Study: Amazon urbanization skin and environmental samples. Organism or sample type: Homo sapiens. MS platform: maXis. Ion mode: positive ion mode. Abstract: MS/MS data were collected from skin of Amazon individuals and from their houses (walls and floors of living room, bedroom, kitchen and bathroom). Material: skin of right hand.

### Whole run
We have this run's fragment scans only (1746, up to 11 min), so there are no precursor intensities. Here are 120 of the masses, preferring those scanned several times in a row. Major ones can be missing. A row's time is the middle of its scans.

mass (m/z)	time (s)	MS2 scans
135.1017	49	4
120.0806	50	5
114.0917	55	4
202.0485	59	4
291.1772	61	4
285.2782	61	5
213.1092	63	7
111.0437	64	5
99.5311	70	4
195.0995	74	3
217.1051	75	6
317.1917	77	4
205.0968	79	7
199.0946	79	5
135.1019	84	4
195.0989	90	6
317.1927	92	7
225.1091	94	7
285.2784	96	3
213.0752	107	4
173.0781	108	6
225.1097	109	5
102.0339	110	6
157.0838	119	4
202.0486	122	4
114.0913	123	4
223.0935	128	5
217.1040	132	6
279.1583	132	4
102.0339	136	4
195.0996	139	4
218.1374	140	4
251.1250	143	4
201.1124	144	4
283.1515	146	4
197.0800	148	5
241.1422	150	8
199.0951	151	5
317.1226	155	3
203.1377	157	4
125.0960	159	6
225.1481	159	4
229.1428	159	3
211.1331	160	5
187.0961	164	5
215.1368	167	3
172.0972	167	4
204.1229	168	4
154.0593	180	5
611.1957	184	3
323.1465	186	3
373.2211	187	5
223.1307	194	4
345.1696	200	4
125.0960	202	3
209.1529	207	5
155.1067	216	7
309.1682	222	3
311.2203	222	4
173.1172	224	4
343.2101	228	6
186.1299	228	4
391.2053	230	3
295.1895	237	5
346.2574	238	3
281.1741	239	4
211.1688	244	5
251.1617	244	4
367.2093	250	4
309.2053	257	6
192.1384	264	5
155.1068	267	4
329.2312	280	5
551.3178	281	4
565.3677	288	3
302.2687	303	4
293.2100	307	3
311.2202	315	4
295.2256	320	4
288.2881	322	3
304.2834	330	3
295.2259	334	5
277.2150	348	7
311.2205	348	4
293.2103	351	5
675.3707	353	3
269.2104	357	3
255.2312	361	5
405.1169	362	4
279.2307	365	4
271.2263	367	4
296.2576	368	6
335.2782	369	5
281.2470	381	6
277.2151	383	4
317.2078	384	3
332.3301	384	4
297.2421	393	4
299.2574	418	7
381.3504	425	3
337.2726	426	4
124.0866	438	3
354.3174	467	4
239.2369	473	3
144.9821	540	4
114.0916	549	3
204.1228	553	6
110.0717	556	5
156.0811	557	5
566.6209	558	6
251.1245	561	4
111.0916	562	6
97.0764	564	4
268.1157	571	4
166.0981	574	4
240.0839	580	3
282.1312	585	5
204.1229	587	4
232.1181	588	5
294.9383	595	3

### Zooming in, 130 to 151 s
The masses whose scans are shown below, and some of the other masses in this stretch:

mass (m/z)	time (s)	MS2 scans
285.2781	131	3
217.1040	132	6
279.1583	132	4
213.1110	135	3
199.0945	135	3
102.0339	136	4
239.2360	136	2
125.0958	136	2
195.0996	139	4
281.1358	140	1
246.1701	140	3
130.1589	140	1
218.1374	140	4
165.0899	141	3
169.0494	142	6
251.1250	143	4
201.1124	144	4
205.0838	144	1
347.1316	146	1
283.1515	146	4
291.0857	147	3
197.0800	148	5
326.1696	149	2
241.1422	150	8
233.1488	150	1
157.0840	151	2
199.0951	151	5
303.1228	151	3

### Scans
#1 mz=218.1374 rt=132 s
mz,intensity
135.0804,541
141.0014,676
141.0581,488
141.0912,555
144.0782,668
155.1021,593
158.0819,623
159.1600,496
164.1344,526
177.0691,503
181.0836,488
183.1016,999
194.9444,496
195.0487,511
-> Ion formula probably C10H20NO4+. This scan alone may not settle the call. Much of the strong signal is not assigned to this ion.

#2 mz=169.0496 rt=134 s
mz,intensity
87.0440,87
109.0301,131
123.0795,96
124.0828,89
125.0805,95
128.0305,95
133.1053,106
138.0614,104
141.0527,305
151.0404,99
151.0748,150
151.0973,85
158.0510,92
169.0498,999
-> Ion formula probably C8H9O4+.

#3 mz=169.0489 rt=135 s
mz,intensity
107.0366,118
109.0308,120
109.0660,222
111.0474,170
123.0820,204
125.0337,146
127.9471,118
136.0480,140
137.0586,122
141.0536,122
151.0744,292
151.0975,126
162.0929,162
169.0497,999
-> Ion formula probably C8H9O4+. This scan alone may not settle the call.

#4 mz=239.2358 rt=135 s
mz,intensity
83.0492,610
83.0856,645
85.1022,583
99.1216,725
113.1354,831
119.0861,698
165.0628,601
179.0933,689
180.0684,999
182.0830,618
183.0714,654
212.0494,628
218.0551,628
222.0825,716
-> Ion formula probably C16H31O+. This scan alone may not settle the call. Much of the strong signal is not assigned to this ion.

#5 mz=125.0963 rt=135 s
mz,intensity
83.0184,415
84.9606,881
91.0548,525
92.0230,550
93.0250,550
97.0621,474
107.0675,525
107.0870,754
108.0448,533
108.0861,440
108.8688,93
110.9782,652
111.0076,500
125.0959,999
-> Ion formula probably C8H13O+.

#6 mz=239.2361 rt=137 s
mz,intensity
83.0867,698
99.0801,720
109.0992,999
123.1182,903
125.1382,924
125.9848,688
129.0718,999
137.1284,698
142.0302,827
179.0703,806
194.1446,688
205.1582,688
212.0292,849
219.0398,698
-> Ion formula probably C16H31O+. This scan alone may not settle the call. Much of the strong signal is not assigned to this ion.

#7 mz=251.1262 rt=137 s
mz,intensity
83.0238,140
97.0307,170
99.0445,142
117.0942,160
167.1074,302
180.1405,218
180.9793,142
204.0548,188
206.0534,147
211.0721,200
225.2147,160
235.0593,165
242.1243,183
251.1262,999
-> Ion formula probably C12H20NaO4+. This ion alone may not settle the call. Much of the strong signal is not assigned to this ion.

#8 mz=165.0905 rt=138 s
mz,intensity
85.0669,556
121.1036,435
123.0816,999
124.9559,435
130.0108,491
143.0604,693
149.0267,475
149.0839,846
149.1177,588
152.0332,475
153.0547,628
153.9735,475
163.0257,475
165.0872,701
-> Not annotated.

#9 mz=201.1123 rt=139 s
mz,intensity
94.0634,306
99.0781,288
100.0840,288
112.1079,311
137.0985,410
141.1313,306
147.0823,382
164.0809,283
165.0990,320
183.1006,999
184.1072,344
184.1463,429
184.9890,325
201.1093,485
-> Ion formula probably C10H17O4+. Much of the strong signal is not assigned to this ion.

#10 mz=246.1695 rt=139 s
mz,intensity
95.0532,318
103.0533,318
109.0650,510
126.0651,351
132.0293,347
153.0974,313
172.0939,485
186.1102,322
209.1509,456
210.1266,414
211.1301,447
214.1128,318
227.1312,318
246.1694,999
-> Ion formula probably C12H24NO4+. Much of the strong signal is not assigned to this ion.

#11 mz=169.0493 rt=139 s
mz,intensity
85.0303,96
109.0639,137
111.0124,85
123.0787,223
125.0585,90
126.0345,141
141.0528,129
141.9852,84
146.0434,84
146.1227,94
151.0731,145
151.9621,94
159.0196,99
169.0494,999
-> The ion is C8H9O4+. This scan alone may not settle the call.

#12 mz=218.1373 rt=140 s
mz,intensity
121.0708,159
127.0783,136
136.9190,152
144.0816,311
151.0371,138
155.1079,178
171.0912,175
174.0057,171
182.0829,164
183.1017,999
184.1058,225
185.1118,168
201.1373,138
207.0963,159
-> The ion is C10H20NO4+. This scan alone may not settle the call.

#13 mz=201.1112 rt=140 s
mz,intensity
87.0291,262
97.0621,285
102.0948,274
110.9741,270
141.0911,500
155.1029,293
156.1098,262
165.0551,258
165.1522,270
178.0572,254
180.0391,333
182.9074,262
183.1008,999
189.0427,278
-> Ion formula probably C10H17O4+. Much of the strong signal is not assigned to this ion.

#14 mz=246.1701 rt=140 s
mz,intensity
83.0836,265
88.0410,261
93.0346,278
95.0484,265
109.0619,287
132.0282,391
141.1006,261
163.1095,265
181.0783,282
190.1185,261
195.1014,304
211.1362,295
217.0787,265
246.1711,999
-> Ion formula probably C12H24NO4+. Much of the strong signal is not assigned to this ion.

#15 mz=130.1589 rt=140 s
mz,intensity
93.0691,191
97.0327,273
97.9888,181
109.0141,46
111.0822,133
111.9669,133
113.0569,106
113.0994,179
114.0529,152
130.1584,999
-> Ion formula probably C8H20N+.

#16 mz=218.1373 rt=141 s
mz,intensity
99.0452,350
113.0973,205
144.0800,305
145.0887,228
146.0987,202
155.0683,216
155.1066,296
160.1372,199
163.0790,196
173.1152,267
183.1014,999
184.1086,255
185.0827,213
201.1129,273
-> The ion is C10H20NO4+. This scan alone may not settle the call.

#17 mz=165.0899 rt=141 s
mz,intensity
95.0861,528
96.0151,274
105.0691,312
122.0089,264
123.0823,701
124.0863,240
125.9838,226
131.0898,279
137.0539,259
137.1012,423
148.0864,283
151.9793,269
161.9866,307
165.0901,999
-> Ion formula probably C10H13O2+. This scan alone may not settle the call. Much of the strong signal is not assigned to this ion.

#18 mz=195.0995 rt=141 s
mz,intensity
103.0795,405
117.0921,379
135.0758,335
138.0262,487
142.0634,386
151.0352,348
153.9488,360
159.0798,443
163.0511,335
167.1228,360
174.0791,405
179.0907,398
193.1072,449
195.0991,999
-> Fragments with one fitting formula: 117.0921 C6H13O2+.

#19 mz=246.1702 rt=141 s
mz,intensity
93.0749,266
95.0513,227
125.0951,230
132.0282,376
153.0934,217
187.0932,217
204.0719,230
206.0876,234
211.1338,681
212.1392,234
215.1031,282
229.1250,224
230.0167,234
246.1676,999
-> Mass differences fit H2O + NH3 to 211.1338.

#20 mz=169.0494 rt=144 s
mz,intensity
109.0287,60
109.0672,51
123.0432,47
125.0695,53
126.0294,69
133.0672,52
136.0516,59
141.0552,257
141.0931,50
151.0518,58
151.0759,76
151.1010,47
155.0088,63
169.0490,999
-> The ion is C8H9O4+.

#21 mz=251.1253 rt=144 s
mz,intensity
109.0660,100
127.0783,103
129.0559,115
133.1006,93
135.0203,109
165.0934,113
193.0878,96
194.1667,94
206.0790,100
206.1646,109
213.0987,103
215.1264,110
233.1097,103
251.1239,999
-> Ion formula probably C12H20NaO4+.

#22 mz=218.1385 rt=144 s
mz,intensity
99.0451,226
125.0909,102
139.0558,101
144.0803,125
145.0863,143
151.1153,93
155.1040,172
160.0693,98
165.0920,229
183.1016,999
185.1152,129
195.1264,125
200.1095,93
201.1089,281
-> The ion is C10H20NO4+. Estimated probability 0.99.
Fragment ions:
  183.1016: C10H15O3+ loss of H2O + NH3
  165.0920: C10H13O2+ loss of 2 H2O + NH3
  145.0863: C7H13O3+ loss of C3H7NO
  99.0451: C5H7O2+ loss of C5H13NO2

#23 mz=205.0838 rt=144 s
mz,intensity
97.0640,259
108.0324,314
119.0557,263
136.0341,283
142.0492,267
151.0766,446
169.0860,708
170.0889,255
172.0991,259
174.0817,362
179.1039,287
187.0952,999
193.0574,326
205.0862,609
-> No confident match or formula.

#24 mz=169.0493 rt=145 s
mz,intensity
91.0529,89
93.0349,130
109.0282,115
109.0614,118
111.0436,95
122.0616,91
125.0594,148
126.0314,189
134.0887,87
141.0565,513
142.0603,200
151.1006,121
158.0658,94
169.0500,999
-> Ion formula probably C8H9O4+.

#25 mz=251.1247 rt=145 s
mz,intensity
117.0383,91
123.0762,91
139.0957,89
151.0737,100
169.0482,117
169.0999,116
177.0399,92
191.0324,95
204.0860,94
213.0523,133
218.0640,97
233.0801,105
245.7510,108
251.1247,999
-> Ion formula probably C12H20NaO4+. This ion alone may not settle the call.

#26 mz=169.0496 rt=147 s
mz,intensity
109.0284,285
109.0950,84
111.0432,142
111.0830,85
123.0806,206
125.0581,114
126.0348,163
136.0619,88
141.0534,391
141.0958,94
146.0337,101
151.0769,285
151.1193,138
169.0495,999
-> The ion is C8H9O4+.

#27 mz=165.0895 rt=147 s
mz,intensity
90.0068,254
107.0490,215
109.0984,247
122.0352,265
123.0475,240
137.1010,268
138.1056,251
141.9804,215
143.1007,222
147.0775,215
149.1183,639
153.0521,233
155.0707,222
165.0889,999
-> Ion formula probably C8H14NaO2+. This scan alone may not settle the call. Much of the strong signal is not assigned to this ion.

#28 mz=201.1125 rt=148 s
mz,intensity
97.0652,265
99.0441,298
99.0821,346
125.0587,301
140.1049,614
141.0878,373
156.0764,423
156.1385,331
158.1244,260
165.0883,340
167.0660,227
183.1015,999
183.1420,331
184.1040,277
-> The ion is C10H17O4+. Much of the strong signal is not assigned to this ion.

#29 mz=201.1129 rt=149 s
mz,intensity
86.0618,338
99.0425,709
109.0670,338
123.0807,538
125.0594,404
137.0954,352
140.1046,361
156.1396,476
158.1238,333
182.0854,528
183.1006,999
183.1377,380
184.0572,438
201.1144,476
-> The ion is C10H17O4+. Much of the strong signal is not assigned to this ion.

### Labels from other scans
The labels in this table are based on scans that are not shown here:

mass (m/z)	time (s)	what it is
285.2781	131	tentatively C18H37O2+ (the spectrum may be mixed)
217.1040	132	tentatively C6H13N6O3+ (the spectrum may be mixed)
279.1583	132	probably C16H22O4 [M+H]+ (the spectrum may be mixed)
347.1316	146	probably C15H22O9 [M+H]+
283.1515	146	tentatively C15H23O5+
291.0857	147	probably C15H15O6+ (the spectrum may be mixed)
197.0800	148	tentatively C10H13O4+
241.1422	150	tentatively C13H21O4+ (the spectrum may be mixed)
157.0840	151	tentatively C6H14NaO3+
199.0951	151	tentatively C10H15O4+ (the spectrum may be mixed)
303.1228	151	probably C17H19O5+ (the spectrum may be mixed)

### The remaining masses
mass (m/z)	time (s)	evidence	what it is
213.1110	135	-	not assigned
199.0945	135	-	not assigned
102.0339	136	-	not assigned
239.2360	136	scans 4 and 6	tentatively C16H31O+ (the spectrum may be mixed)
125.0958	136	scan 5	tentatively C8H13O+
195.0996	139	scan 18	not assigned
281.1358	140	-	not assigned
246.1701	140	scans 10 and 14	tentatively C12H24NO4+ (the spectrum may be mixed)
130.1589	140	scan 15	tentatively C8H20N+
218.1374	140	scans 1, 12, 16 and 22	tentatively C10H20NO4+ (the spectrum may be mixed)
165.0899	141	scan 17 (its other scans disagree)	tentatively C10H13O2+ (the spectrum may be mixed)
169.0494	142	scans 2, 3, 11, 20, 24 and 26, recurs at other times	tentatively C8H9O4+ (perhaps background, or a peak's tail)
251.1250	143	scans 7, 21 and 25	tentatively C12H20NaO4+ (the spectrum may be mixed)
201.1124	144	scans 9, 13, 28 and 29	tentatively C10H17O4+ (the spectrum may be mixed)
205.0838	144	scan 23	not assigned
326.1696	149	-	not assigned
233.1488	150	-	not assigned